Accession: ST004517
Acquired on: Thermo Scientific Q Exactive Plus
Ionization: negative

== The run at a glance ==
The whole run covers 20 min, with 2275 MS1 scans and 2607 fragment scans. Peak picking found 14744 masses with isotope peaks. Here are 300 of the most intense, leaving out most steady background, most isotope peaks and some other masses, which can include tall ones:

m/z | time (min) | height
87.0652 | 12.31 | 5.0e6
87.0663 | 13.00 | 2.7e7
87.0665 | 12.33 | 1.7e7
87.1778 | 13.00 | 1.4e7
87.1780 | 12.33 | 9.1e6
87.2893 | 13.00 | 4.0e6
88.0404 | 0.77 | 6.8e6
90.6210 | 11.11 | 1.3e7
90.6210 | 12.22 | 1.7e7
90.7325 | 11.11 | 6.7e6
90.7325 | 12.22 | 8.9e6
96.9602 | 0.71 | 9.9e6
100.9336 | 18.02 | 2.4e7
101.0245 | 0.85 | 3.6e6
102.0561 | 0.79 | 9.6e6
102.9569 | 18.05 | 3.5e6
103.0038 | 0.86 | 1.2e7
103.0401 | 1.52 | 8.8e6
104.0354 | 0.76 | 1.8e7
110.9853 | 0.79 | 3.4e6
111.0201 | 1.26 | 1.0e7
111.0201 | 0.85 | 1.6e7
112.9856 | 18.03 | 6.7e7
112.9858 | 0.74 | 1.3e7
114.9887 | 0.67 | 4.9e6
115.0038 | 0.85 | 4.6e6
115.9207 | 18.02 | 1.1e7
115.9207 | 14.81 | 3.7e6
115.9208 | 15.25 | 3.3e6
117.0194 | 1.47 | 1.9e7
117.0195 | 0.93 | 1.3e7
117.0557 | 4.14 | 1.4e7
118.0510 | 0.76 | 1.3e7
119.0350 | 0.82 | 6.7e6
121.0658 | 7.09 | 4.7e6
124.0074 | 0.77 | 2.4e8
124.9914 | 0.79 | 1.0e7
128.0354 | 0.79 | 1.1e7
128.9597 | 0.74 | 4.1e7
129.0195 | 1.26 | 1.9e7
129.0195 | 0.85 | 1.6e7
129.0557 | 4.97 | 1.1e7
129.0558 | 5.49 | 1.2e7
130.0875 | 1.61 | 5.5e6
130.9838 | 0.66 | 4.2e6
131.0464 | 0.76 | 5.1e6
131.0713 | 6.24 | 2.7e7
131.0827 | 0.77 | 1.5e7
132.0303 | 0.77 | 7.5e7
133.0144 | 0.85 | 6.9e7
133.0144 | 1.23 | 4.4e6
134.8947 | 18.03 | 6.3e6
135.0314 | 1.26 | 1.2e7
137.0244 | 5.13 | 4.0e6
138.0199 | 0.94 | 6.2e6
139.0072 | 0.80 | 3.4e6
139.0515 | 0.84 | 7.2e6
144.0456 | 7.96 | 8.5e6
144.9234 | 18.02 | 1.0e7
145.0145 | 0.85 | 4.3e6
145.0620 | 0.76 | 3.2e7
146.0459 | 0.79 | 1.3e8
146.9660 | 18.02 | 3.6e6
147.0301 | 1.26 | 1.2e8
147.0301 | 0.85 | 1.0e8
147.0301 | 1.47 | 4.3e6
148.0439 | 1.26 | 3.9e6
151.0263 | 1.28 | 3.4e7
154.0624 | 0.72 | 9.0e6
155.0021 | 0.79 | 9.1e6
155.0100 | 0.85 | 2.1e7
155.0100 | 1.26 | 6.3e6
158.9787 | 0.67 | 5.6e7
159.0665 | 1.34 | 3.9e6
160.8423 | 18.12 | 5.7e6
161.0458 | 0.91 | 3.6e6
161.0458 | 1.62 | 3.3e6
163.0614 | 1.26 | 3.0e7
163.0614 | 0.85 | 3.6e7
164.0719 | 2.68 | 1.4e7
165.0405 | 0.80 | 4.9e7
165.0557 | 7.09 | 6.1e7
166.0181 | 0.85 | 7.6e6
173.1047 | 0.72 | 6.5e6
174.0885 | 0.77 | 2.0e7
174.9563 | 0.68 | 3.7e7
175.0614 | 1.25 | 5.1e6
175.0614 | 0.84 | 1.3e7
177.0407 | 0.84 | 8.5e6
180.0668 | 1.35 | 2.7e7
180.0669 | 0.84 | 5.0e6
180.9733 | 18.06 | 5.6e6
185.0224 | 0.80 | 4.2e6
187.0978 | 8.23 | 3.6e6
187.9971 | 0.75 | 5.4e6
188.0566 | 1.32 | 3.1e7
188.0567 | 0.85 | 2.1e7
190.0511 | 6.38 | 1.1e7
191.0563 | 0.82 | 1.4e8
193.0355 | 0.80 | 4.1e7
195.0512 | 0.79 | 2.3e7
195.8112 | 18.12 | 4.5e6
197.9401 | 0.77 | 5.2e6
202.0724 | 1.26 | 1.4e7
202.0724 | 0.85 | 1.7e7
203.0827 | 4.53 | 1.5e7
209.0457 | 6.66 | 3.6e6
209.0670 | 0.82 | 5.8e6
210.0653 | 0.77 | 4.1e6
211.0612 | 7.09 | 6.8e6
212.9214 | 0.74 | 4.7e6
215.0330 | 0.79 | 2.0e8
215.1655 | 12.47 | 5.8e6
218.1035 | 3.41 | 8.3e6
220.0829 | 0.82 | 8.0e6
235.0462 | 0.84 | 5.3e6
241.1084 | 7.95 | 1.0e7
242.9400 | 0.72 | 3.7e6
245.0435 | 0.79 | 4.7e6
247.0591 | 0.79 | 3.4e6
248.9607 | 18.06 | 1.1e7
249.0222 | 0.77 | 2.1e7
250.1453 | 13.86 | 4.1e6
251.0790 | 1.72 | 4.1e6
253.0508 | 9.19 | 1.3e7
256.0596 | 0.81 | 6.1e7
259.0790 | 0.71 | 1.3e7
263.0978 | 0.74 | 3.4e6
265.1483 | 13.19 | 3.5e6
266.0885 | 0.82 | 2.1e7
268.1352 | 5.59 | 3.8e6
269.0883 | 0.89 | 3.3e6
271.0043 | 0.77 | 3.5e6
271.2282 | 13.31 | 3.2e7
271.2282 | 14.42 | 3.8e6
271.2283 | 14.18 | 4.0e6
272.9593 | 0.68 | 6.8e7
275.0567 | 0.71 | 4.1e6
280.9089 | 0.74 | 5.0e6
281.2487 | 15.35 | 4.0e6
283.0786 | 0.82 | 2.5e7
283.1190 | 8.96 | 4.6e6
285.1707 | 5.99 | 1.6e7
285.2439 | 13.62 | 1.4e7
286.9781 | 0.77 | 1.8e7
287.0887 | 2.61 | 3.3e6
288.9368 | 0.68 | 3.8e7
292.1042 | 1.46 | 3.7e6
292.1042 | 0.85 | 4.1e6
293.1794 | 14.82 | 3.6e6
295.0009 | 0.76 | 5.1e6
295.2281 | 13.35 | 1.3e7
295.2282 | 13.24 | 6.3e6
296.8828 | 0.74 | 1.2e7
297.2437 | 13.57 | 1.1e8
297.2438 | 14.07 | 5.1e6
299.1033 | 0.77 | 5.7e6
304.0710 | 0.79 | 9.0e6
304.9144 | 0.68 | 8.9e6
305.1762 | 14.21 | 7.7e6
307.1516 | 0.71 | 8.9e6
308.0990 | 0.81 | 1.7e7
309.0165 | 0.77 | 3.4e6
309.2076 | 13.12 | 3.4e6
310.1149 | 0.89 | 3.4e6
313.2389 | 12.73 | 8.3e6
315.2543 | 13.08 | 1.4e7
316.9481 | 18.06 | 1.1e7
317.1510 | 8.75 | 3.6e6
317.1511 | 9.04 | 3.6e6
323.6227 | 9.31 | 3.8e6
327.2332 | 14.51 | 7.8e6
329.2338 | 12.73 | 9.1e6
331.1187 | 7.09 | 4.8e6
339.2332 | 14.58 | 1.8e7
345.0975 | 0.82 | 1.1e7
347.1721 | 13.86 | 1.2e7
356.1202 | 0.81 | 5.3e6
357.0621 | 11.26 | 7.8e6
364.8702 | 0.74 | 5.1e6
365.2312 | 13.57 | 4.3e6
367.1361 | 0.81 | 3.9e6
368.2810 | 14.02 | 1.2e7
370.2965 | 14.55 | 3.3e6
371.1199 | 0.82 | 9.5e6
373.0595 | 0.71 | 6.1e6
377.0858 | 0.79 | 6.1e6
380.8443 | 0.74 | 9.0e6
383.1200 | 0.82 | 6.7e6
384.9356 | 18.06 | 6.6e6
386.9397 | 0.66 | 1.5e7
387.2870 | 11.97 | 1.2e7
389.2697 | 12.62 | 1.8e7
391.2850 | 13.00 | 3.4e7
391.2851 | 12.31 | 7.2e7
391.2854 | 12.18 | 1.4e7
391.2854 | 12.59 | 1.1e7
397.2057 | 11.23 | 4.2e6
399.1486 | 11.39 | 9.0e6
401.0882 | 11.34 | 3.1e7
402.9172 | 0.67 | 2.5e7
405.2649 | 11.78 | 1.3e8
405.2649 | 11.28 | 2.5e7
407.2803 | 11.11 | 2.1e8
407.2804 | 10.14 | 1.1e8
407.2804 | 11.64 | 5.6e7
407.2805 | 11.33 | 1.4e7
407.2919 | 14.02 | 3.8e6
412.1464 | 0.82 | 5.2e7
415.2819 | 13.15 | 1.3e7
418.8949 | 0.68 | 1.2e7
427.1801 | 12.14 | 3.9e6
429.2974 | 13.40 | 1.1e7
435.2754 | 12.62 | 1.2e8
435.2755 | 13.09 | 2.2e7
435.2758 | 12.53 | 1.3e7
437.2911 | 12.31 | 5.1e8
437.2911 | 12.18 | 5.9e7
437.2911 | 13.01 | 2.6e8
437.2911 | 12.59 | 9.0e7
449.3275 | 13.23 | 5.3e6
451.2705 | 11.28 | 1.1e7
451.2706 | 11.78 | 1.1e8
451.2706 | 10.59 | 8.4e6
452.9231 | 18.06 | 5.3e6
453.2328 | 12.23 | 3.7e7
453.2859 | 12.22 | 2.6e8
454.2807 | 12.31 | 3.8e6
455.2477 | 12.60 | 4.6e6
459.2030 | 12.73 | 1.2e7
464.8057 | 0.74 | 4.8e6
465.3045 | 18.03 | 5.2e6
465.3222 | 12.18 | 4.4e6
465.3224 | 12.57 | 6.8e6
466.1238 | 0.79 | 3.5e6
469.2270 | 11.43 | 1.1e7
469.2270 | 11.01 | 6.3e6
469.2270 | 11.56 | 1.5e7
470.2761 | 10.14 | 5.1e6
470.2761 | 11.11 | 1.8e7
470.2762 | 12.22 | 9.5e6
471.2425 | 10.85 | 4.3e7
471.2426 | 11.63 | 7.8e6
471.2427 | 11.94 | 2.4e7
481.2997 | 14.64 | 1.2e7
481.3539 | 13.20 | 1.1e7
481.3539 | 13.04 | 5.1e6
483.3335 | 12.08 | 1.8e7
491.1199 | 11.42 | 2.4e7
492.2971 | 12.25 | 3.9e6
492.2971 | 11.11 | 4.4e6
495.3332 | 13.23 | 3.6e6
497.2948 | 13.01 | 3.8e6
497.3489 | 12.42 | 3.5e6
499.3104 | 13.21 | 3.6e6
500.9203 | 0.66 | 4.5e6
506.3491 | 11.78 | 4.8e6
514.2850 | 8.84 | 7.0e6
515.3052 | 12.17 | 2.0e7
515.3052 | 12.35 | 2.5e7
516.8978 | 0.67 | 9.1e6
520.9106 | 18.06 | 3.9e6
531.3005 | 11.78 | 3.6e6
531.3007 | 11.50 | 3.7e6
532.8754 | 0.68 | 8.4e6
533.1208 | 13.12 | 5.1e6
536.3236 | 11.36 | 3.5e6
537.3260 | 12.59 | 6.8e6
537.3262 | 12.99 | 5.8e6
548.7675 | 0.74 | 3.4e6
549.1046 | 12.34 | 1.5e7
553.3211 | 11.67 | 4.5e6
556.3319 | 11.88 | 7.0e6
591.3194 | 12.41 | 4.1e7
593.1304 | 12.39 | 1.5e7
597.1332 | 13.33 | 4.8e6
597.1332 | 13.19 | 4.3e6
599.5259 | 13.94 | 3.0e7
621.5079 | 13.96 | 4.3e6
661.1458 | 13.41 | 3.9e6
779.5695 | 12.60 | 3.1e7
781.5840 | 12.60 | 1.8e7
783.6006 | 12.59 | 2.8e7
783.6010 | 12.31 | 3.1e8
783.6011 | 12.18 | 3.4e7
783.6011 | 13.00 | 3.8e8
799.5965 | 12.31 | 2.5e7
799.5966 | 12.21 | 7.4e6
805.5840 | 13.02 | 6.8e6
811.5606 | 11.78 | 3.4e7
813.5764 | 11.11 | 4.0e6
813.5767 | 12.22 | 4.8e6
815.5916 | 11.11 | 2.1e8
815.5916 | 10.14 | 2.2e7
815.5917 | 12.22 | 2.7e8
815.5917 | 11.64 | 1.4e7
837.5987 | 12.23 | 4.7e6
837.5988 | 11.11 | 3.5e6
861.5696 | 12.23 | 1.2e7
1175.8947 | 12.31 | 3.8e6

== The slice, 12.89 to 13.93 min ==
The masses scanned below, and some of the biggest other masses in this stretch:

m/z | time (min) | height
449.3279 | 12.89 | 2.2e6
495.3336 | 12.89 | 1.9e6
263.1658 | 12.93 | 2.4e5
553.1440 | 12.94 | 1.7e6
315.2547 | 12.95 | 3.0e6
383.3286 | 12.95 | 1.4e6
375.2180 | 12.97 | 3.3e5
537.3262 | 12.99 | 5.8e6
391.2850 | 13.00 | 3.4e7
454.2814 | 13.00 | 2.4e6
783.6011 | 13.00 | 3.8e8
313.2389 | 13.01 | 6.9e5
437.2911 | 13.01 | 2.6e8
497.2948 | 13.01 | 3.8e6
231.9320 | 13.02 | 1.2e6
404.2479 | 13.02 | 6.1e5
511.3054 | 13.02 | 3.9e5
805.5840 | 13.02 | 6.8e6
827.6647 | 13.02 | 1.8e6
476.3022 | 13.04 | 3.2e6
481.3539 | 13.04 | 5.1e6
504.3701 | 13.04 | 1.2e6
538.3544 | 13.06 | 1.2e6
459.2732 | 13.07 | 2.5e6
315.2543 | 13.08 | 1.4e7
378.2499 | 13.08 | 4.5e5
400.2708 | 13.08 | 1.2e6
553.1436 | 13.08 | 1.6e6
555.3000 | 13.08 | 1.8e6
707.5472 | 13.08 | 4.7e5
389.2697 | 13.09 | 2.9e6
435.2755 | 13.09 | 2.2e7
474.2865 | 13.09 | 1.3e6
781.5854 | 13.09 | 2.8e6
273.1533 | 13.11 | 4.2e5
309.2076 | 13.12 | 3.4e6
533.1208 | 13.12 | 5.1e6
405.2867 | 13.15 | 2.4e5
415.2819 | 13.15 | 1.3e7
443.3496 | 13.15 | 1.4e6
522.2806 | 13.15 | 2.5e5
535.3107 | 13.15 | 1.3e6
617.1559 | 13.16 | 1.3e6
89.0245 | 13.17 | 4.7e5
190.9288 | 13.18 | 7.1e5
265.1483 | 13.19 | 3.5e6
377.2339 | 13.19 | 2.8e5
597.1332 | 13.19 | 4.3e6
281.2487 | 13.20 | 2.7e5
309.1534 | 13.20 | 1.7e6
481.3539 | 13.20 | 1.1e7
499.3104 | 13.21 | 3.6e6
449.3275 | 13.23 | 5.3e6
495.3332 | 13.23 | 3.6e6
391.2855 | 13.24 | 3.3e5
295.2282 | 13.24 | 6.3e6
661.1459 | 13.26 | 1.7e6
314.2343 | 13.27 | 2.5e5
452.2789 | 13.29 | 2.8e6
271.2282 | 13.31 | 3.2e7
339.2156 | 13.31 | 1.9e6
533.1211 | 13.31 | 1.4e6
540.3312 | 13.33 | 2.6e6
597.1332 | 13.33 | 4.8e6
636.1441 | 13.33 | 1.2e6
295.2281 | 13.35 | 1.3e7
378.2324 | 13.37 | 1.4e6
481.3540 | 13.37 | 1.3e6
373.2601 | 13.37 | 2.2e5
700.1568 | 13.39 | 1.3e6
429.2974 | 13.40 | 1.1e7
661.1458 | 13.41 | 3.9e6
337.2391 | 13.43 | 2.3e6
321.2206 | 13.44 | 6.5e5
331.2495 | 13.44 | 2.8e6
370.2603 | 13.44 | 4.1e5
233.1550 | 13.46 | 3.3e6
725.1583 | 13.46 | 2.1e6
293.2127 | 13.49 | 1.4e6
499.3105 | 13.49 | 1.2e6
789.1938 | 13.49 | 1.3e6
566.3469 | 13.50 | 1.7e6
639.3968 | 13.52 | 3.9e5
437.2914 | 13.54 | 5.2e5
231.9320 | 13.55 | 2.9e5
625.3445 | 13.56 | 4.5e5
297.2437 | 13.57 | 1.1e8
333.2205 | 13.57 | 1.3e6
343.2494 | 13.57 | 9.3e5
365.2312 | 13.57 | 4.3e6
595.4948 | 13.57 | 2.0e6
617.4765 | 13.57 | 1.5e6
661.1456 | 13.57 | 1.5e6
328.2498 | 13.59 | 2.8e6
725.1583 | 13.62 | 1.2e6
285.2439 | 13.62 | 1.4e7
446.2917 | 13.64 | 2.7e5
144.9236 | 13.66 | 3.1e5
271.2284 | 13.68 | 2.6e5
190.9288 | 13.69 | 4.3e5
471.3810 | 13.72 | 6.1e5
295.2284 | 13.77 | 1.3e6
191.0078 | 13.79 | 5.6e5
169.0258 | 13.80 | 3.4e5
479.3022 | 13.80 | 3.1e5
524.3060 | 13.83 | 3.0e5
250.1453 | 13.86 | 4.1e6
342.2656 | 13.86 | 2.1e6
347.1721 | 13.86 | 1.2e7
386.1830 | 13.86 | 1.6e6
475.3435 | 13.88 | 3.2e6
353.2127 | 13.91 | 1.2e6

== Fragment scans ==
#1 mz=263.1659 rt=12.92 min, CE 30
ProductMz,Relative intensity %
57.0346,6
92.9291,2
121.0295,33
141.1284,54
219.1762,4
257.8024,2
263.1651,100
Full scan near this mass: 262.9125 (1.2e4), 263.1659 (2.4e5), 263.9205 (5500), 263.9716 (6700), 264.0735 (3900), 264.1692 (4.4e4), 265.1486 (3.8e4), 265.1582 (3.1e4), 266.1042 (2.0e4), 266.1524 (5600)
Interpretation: The ion is C16H23O3-. Likely class: Phenols.
Assigned peaks: m/z 57.0346 C3H5O-; m/z 121.0295 C7H5O2-; m/z 141.1284 C9H17O-; m/z 219.1762 C15H23O- (loss of CO2); m/z 263.1651 C16H23O3- (precursor)

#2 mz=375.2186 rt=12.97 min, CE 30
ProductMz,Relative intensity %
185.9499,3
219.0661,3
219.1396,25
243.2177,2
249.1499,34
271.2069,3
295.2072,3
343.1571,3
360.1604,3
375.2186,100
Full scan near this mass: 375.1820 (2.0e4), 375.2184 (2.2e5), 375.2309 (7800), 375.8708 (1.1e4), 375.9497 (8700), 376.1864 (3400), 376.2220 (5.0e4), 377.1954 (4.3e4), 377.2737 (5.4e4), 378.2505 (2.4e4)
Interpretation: C22H31O5-; most likely C22H32O5 as [M-H]-. No structure assigned.
Assigned peaks: m/z 219.0661 C12H11O4-; m/z 219.1396 C14H19O2-; m/z 249.1499 C15H21O3-; m/z 271.2069 C19H27O-; m/z 295.2072 C21H27O- (loss of CH4O4); m/z 375.2186 C22H31O5- (precursor)
Structure candidates for C22H32O5 [M-H]-, most likely first: Cc1ccc(CCC(O)C=CC2CCC(O)C2CC=CCCCC(=O)O)o1, p=0.05; 17-hydroxy-E4-neuroprostane, CCC=CCC(O)C=CC1C(O)CC(=O)C1CC=CCC=CCCC(=O)O, p=0.04; not listed, p=0.91

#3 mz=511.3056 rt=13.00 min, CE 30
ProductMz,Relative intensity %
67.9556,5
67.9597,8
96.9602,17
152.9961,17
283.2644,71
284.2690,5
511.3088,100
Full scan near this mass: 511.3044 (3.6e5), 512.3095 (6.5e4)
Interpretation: [M-H]- of LPG 18:0, C24H49O9P (rule-based lipid annotation). The spectrum gives chain length, not branching or attachment site.
Assigned peaks: m/z 152.9961 C3H6O5P-; m/z 283.2644 C18H35O2-; m/z 511.3088 C24H48O9P- (precursor)

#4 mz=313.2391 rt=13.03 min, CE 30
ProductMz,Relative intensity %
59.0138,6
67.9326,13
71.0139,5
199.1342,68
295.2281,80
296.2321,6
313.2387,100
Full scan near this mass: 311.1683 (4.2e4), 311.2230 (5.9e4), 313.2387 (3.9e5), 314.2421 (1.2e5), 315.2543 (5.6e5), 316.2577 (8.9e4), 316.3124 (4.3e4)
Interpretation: The ion is C18H33O4-.
Assigned peaks: m/z 59.0138 C2H3O2-; m/z 71.0139 C3H3O2-; m/z 199.1342 C11H19O3-; m/z 295.2281 C18H31O3- (loss of H2O); m/z 313.2387 C18H33O4- (precursor)

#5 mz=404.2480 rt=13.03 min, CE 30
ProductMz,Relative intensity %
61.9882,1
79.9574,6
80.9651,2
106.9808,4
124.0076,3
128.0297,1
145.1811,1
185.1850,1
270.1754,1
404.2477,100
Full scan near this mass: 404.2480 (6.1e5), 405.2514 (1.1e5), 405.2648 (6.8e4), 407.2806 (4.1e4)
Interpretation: Tentative composition C20H38NO5S-.
Assigned peaks: m/z 80.9651 HO3S-; m/z 106.9808 C2H3O3S-; m/z 124.0076 C2H6NO3S-; m/z 404.2477 C20H38NO5S- (precursor)

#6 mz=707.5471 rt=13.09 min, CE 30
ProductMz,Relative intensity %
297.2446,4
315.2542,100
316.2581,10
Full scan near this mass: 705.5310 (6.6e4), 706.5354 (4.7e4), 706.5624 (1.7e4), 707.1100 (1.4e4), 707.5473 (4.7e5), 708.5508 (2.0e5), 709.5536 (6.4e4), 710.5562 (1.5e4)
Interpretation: Tentative composition C42H75O8-.
Assigned peaks: m/z 315.2542 C18H35O4-

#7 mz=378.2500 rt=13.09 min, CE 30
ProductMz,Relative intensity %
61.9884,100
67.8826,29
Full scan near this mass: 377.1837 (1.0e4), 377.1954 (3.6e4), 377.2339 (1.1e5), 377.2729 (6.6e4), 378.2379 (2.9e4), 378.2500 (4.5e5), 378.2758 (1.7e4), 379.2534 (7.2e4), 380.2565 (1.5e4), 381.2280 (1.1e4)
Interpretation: Candidate ion formulas, none certain: C18H36NO7-, score 0.58. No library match.

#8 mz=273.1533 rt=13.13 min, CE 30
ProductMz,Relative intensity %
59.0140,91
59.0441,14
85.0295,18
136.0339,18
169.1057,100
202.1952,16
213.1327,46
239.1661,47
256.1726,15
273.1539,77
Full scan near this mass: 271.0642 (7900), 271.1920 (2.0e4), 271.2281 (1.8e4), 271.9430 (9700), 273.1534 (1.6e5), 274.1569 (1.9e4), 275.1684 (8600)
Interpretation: Tentative composition C14H25O3S-.
Assigned peaks: m/z 59.0140 C2H3O2-; m/z 85.0295 C4H5O2-; m/z 169.1057 C10H17S-; m/z 213.1327 C12H21OS- (loss of C2H4O2); m/z 239.1661 C14H23O3- (loss of H2S); m/z 273.1539 C14H25O3S- (precursor)

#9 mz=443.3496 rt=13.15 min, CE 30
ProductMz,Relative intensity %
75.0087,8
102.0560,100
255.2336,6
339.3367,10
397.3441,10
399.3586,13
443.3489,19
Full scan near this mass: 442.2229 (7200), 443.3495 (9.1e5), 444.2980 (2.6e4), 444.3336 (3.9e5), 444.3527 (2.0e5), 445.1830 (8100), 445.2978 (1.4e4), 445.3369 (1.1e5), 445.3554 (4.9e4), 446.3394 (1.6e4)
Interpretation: Tentative composition C24H47N2O5-. Another ion of the same compound would help confirm this.
Assigned peaks: m/z 75.0087 C2H3O3-; m/z 102.0560 C4H8NO2-; m/z 255.2336 C16H31O2-; m/z 397.3441 C23H45N2O3- (loss of CH2O2); m/z 399.3586 C23H47N2O3- (loss of CO2); m/z 443.3489 C24H47N2O5- (precursor)

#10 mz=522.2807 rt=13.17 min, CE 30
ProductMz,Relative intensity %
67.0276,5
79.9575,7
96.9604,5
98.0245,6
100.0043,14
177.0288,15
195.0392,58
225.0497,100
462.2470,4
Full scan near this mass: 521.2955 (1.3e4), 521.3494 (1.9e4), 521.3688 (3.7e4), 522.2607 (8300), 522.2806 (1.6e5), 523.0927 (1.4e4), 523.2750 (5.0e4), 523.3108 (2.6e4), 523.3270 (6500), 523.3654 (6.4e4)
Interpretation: Formula: undetermined. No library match.

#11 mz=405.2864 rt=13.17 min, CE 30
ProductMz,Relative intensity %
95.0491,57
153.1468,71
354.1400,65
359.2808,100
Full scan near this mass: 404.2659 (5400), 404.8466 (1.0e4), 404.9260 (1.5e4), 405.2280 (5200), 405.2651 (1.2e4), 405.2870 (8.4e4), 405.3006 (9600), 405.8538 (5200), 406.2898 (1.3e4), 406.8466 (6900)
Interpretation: Tentative composition C21H41O7-.

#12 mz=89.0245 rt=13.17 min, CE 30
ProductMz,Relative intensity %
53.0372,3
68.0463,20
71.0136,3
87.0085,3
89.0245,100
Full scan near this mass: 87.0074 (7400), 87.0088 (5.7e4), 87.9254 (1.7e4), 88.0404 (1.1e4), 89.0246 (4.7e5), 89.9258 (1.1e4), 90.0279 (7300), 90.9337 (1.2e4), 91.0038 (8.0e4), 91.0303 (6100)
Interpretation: C3H5O3-; most likely C3H6O3 as [M-H]-. No structure assigned.

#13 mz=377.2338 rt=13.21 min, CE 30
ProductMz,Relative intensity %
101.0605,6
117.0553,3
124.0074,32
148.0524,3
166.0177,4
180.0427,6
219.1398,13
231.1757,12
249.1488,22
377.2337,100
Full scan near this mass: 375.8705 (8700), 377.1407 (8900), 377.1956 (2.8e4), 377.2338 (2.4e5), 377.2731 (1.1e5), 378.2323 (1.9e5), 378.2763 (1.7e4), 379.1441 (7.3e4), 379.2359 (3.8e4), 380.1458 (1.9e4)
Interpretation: Tentative composition C22H33O5-.
Assigned peaks: m/z 101.0605 C5H9O2-; m/z 117.0553 C5H9O3-; m/z 148.0524 C9H8O2-•; m/z 180.0427 C9H8O4-•; m/z 219.1398 C14H19O2-; m/z 231.1757 C16H23O-; m/z 249.1488 C15H21O3-; m/z 377.2337 C22H33O5- (precursor)

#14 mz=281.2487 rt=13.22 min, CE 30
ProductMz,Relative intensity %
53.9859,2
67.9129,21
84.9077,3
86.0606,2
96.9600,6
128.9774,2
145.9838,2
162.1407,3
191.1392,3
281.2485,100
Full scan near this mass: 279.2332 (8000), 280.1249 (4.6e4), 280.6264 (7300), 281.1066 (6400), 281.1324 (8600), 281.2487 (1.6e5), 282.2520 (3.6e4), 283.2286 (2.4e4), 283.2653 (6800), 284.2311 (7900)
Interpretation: Tentative composition C18H33O2-.

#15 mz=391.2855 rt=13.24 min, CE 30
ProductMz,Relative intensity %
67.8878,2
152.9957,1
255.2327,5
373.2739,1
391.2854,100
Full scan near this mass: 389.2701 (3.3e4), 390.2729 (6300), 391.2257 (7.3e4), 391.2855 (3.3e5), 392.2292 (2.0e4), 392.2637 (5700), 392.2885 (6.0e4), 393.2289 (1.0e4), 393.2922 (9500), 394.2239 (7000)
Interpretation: C24H39O4-; most likely C24H40O4 as [M-H]-. No structure assigned.
Assigned peaks: m/z 255.2327 C16H31O2-; m/z 373.2739 C24H37O3- (loss of H2O); m/z 391.2854 C24H39O4- (precursor)
Structure candidates for C24H40O4 [M-H]-, most likely first: 2-(3,4-dihydroxyphenyl)ethyl hexadecanoate, CCCCCCCCCCCCCCCC(=O)OCCc1ccc(O)c(O)c1, p=0.28; not listed, p=0.72

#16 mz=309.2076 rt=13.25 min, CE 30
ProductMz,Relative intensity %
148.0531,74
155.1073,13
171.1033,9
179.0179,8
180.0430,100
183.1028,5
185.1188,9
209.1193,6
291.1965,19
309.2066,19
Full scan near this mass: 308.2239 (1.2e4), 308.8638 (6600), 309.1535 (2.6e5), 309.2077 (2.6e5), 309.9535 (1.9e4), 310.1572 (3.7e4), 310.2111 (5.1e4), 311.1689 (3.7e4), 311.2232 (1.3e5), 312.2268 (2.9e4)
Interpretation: The ion is C18H29O4-. The spectrum may be mixed.
Assigned peaks: m/z 148.0531 C9H8O2-•; m/z 155.1073 C9H15O2-; m/z 171.1033 C9H15O3-; m/z 183.1028 C10H15O3-; m/z 185.1188 C10H17O3-; m/z 209.1193 C12H17O3-; m/z 291.1965 C18H27O3- (loss of H2O); m/z 309.2066 C18H29O4- (precursor)

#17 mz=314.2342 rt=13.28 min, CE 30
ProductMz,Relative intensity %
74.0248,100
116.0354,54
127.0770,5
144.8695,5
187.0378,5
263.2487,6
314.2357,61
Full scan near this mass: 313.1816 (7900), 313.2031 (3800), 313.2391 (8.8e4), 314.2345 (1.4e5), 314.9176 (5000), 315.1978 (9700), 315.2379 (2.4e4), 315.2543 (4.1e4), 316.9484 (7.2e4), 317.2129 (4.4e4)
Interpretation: Candidate ion formulas, none certain: C17H32NO4-, score 0.88. If right, neutral C17H33NO4, [M-H]-. If C17H32NO4-: fragment formulas: 127.0770 C7H11O2-, 116.0354 C4H6NO3-, 74.0248 C2H4NO2-. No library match.

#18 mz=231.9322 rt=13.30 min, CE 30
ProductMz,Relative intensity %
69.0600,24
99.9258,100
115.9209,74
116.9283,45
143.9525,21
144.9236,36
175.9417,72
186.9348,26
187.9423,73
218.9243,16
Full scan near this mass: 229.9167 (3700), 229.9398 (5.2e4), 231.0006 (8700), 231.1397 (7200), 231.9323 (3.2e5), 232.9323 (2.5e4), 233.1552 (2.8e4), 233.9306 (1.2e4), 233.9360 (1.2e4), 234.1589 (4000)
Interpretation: Reads as inorganic or metal-containing ion.

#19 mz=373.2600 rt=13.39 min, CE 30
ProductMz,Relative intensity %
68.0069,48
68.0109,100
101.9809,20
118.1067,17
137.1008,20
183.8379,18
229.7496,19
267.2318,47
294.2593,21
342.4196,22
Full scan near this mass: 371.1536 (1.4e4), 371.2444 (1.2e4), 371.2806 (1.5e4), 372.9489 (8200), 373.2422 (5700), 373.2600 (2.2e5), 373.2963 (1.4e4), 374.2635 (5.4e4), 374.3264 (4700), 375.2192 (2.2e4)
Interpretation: Tentative composition C20H37O6-. Much of the strong signal is not assigned to this ion.

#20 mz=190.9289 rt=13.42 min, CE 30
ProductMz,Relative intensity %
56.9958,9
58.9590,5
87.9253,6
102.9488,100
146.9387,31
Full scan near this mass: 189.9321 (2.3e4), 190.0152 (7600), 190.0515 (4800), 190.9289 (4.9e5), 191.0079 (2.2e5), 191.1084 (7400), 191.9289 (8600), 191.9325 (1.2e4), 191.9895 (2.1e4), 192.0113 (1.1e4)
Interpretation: Reads as inorganic or metal-containing ion.

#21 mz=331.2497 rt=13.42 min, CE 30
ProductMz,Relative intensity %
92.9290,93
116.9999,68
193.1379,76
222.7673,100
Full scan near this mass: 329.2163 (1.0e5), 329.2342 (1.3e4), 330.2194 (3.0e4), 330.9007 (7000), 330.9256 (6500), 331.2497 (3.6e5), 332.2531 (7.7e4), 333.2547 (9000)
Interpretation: Tentative composition C18H35O5-. Another ion of the same compound would help confirm this. Much of the strong signal is not assigned to this ion.

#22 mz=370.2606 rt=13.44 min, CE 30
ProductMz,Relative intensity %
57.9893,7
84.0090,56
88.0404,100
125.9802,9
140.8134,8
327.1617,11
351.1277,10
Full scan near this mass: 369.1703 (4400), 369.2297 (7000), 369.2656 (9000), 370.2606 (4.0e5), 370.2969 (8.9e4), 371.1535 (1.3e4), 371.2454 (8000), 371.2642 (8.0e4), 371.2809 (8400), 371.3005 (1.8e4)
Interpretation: Tentative composition C20H36NO5-.
Assigned peaks: m/z 84.0090 C3H2NO2-; m/z 88.0404 C3H6NO2-
Structure candidates for C20H37NO5 [M-H]-, most likely first: CC(NC(=O)CCCCCCCCCCCCCCCC(=O)O)C(=O)O (in silico), p=0.09; not listed, p=0.91

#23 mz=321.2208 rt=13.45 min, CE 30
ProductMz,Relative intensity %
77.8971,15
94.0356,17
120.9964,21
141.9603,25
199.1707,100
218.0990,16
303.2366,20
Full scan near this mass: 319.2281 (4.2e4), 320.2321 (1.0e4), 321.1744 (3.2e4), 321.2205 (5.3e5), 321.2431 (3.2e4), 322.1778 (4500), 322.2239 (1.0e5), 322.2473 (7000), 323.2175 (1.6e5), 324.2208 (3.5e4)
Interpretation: Candidate ion formulas, none certain: C16H34O4P-, score 0.17; C17H34ClO3-, score 0.08. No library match.

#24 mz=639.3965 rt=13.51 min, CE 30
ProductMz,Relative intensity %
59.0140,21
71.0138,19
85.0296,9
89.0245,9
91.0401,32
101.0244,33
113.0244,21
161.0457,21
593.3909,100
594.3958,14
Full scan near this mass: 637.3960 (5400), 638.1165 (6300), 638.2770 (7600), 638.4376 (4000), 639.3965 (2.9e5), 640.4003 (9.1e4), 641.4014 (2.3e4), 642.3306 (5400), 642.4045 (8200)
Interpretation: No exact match. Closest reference: a known compound, CCCCCCCCCCCCOC1OC(CO)C(OC2OC(CO)C(O)C(O)C2O)C(O)C1O ([M+HCOO]- 555.3022), shifted by +84.0939 (+C6H12). Ion C31H59O13-, neutral C30H58O11. The link is tentative.
Assigned peaks: m/z 59.0140 C2H3O2-; m/z 71.0138 C3H3O2-; m/z 85.0296 C4H5O2-; m/z 89.0245 C3H5O3-; m/z 101.0244 C4H5O3-; m/z 113.0244 C5H5O3-; m/z 593.3909 C30H57O11- (loss of CH2O2)

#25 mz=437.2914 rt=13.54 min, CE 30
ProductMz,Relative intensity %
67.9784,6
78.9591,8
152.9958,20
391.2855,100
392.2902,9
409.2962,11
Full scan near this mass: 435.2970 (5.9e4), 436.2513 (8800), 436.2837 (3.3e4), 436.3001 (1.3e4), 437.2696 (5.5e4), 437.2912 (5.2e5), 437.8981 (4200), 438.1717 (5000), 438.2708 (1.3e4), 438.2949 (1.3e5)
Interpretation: Tentative composition C25H41O6-. Another ion of the same compound would help confirm this.
Assigned peaks: m/z 391.2855 C24H39O4- (loss of CH2O2); m/z 409.2962 C24H41O5- (loss of CO)

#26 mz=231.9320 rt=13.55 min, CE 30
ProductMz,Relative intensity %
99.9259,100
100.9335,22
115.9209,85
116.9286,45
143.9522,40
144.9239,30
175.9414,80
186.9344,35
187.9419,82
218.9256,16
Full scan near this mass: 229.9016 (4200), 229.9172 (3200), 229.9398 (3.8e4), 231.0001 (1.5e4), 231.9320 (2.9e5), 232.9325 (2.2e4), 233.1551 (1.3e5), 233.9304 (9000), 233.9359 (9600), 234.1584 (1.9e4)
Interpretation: Reads as inorganic or metal-containing ion.

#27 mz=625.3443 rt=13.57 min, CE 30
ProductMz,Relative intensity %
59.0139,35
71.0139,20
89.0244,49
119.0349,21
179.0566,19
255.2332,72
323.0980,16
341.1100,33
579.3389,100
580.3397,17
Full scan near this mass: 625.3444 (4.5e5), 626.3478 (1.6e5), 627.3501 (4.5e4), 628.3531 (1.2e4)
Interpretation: The ion is C29H53O14-.
Assigned peaks: m/z 59.0139 C2H3O2-; m/z 71.0139 C3H3O2-; m/z 89.0244 C3H5O3-; m/z 119.0349 C4H7O4-; m/z 179.0566 C6H11O6-; m/z 255.2332 C16H31O2-; m/z 323.0980 C12H19O10-; m/z 579.3389 C28H51O12- (loss of CH2O2)

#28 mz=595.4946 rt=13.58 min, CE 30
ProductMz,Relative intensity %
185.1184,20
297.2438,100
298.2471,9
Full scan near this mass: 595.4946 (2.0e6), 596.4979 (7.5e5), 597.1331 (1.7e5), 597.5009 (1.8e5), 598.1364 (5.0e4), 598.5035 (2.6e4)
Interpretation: Tentative composition C36H67O6-.
Assigned peaks: m/z 185.1184 C10H17O3-; m/z 297.2438 C18H33O3-

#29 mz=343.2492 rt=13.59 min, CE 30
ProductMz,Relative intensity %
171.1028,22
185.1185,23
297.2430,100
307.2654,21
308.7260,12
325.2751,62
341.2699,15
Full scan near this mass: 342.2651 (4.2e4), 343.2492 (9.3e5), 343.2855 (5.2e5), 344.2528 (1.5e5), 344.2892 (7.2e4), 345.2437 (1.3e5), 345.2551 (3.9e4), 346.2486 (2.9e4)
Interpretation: The ion is C19H35O5-. Likely class: Fatty Acyls.
Assigned peaks: m/z 171.1028 C9H15O3-; m/z 185.1185 C10H17O3-; m/z 297.2430 C18H33O3- (loss of CH2O2)

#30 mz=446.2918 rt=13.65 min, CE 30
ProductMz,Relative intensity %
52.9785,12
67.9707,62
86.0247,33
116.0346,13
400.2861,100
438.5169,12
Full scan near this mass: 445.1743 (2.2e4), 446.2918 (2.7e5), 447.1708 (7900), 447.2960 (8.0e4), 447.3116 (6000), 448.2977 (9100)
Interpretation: The ion is C26H40NO5-.
Assigned peaks: m/z 86.0247 C3H4NO2-; m/z 116.0346 C4H6NO3-; m/z 400.2861 C25H38NO3- (loss of CH2O2)

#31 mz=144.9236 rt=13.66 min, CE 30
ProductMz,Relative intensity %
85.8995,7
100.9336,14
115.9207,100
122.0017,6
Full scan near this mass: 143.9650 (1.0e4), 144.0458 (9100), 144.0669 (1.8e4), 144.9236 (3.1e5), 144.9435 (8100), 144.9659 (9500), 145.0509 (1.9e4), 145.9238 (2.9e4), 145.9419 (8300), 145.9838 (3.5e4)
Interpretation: Reads as inorganic or metal-containing ion.

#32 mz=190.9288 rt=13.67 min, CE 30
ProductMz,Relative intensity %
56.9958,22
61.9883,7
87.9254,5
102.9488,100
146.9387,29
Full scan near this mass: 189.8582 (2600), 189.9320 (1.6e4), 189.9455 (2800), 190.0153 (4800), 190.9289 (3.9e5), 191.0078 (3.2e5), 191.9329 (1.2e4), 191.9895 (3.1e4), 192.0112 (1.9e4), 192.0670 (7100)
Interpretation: Reads as inorganic or metal-containing ion.

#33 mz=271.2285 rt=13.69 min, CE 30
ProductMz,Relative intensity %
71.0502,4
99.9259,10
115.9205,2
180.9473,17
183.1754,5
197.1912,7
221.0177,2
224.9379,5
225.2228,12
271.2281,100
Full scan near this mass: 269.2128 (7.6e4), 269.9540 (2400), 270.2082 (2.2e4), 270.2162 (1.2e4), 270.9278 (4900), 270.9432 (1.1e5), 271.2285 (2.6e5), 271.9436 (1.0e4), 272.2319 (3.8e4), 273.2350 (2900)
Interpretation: The ion is C16H31O3-.

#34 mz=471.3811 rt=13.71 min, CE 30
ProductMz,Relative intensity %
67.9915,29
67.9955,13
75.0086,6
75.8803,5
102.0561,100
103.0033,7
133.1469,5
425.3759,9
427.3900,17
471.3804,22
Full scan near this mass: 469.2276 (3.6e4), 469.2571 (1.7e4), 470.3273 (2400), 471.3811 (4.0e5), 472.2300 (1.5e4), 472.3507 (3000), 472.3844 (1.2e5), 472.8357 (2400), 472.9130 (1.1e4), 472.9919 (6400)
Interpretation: Losses from the precursor: CO2 to 427.3900. Candidate ion formulas, none certain: C26H51N2O5-, score 0.90. If C26H51N2O5-: assigned ions: 427.3900 C25H51N2O3-, 425.3759 C25H49N2O3-, 103.0033 C3H3O4-, 102.0561 C4H8NO2-, 75.0086 C2H3O3-. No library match.

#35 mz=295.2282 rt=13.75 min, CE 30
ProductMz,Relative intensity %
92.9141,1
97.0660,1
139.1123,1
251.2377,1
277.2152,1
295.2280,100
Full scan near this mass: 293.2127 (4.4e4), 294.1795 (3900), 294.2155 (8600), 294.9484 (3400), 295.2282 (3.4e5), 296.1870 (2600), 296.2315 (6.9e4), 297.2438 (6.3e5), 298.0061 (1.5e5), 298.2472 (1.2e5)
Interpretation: C18H31O3-; most likely C18H32O3 as [M-H]-. No structure assigned.
Assigned peaks: m/z 97.0660 C6H9O-; m/z 139.1123 C9H15O-; m/z 251.2377 C17H31O- (loss of CO2); m/z 295.2280 C18H31O3- (precursor)

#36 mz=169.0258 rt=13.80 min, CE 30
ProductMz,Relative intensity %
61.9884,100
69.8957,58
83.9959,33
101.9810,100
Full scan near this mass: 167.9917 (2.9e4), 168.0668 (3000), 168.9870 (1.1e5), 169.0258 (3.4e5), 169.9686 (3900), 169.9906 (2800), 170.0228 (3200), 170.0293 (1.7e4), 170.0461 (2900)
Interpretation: Tentative composition C6H5N2O4-.

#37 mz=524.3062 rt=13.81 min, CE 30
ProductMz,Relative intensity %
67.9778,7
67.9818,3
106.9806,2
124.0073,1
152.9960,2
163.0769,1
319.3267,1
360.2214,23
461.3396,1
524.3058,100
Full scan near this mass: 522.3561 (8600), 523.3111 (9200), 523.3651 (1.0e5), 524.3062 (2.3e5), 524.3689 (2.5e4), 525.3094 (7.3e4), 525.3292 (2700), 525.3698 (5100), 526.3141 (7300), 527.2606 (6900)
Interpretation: C28H46NO6S-; most likely C28H47NO6S as [M-H]-. No structure assigned.
Assigned peaks: m/z 106.9806 C2H3O3S-; m/z 124.0073 C2H6NO3S-; m/z 163.0769 C10H11O2-; m/z 360.2214 C18H34NO4S-; m/z 524.3058 C28H46NO6S- (precursor)

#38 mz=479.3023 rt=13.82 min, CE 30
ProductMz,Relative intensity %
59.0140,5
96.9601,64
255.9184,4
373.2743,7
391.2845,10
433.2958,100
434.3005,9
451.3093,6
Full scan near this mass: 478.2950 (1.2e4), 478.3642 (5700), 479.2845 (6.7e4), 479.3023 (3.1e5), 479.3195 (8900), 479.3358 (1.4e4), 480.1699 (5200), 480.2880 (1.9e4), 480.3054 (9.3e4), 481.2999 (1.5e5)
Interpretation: The ion is C27H43O7-. Likely class: Steroids and steroid derivatives.
Assigned peaks: m/z 59.0140 C2H3O2-; m/z 373.2743 C24H37O3-; m/z 391.2845 C24H39O4- (loss of C3H4O3); m/z 433.2958 C26H41O5- (loss of CH2O2)

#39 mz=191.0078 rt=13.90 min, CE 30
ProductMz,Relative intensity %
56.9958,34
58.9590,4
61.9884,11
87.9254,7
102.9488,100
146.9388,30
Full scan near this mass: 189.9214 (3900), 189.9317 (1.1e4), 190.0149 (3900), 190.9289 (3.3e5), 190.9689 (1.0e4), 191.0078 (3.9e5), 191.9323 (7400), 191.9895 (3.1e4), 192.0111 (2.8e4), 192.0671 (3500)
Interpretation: Tentative composition C6H4N2NaO4-. Another ion of the same compound would help confirm this. Much of the strong signal is not assigned to this ion.

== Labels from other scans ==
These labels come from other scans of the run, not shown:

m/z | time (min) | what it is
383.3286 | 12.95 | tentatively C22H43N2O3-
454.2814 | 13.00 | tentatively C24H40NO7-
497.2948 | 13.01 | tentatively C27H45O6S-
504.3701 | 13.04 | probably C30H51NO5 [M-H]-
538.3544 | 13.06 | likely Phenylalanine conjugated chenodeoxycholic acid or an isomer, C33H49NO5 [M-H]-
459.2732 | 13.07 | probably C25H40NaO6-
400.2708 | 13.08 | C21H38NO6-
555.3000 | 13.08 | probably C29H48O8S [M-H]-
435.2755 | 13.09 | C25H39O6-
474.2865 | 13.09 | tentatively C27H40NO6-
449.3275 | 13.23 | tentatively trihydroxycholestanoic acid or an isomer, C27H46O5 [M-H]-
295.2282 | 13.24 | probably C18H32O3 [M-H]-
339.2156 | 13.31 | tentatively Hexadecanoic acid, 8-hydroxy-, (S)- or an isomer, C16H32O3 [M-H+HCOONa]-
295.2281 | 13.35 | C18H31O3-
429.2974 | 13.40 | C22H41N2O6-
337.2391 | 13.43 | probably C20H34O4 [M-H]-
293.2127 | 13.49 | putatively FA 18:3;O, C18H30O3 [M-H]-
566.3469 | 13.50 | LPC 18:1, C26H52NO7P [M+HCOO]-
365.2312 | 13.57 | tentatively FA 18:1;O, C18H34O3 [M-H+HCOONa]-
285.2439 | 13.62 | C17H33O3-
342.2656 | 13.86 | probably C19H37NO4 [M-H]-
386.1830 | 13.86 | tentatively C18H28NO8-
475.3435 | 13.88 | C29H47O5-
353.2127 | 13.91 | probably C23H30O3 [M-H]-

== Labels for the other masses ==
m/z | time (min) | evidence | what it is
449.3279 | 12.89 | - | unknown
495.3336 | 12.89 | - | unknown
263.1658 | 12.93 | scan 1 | C16H23O3-
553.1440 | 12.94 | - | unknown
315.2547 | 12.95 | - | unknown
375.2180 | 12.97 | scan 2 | probably C22H32O5 [M-H]-
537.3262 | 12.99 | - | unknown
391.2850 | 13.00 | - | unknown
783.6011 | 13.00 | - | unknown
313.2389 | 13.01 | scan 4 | C18H33O4-
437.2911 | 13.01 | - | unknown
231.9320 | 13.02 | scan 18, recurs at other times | probably an inorganic or metal-containing ion (perhaps background, or a peak's tail)
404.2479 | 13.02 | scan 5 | tentatively C20H38NO5S-
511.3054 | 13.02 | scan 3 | LPG 18:0, C24H49O9P [M-H]-
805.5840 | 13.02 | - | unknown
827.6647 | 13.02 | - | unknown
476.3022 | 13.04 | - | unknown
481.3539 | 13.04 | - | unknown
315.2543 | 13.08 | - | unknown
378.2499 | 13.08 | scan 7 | unknown
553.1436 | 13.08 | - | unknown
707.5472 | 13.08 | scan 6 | tentatively C42H75O8-
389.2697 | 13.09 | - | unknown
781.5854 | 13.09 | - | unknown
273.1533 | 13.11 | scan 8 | tentatively C14H25O3S-
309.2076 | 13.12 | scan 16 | C18H29O4- (the spectrum may be mixed)
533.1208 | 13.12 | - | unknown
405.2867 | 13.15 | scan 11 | tentatively C21H41O7-
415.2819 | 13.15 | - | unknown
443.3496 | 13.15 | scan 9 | tentatively C24H47N2O5-
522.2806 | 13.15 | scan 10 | unknown
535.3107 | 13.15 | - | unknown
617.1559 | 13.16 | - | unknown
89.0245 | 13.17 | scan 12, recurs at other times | probably C3H6O3 [M-H]- (perhaps background, or a peak's tail)
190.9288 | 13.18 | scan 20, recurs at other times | probably an inorganic or metal-containing ion (perhaps background, or a peak's tail)
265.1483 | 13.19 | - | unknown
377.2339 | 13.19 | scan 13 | tentatively C22H33O5-
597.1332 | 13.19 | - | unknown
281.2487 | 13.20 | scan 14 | tentatively C18H33O2-
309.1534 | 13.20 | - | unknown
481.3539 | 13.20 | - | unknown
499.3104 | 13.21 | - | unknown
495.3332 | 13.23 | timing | probably [M+HCOO]- of the molecule that gives 449.3275 (tentatively trihydroxycholestanoic acid or an isomer)
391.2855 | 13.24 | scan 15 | probably C24H40O4 [M-H]-
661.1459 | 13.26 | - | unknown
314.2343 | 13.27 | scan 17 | unknown
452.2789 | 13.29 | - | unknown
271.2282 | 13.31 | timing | probably [M-H]- of the molecule that gives 339.2156 (tentatively Hexadecanoic acid, 8-hydroxy-, (S)- or an isomer)
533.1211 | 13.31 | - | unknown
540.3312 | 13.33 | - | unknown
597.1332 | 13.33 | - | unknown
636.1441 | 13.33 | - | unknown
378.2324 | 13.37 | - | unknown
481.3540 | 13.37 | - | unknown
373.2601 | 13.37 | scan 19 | tentatively C20H37O6- (the spectrum may be mixed)
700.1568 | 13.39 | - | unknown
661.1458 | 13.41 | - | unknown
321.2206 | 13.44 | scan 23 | unknown
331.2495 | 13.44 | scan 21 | tentatively C18H35O5- (the spectrum may be mixed)
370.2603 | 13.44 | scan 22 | tentatively C20H36NO5-
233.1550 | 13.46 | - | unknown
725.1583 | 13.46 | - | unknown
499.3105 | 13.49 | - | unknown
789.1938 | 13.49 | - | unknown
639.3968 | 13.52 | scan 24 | probably C30H58O11 [M+HCOO]-
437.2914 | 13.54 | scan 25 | tentatively C25H41O6-
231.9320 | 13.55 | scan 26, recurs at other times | probably an inorganic or metal-containing ion (perhaps background, or a peak's tail)
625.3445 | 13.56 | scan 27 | C29H53O14-
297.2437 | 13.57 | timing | probably [M-H]- of the molecule that gives 365.2312 (tentatively FA 18:1;O)
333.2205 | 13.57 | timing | probably [M+Cl]- of the molecule that gives 365.2312 (tentatively FA 18:1;O)
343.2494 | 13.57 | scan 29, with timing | probably [M+HCOO]- of the molecule that gives 365.2312 (tentatively FA 18:1;O)
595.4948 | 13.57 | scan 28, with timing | probably [2M-H]- of the molecule that gives 365.2312 (tentatively FA 18:1;O)
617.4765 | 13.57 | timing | probably [2M+Na-2H]- of the molecule that gives 365.2312 (tentatively FA 18:1;O)
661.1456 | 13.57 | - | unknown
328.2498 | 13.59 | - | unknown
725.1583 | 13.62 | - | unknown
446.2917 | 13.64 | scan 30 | C26H40NO5-
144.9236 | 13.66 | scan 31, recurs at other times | probably an inorganic or metal-containing ion (perhaps background, or a peak's tail)
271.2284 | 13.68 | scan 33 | probably C16H31O3-
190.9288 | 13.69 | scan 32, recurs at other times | probably an inorganic or metal-containing ion (perhaps background, or a peak's tail)
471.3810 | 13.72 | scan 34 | unknown
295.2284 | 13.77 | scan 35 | probably C18H32O3 [M-H]-
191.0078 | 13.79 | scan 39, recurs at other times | tentatively C6H4N2NaO4- (the spectrum may be mixed) (perhaps background, or a peak's tail)
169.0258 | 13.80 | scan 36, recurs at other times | tentatively C6H5N2O4- (perhaps background, or a peak's tail)
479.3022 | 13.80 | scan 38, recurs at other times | C27H43O7- (perhaps background, or a peak's tail)
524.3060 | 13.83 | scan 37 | probably C28H47NO6S [M-H]-
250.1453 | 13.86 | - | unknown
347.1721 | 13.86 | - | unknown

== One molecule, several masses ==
- At 13.23 min, 2 masses probably come from one molecule, tentatively trihydroxycholestanoic acid or an isomer (C27H46O5): 449.3275 [M-H]- and 495.3332 [M+HCOO]-.
- At 13.31 min, 2 masses probably come from one molecule, tentatively Hexadecanoic acid, 8-hydroxy-, (S)- or an isomer (C16H32O3): 339.2156 [M-H+HCOONa]- and 271.2282 [M-H]-.
- At 13.57 min, 6 masses probably come from one molecule, tentatively FA 18:1;O (C18H34O3): 365.2312 [M-H+HCOONa]-, 297.2437 [M-H]-, 343.2494 [M+HCOO]-, 333.2205 [M+Cl]-, 595.4948 [2M-H]- and 617.4765 [2M+Na-2H]-.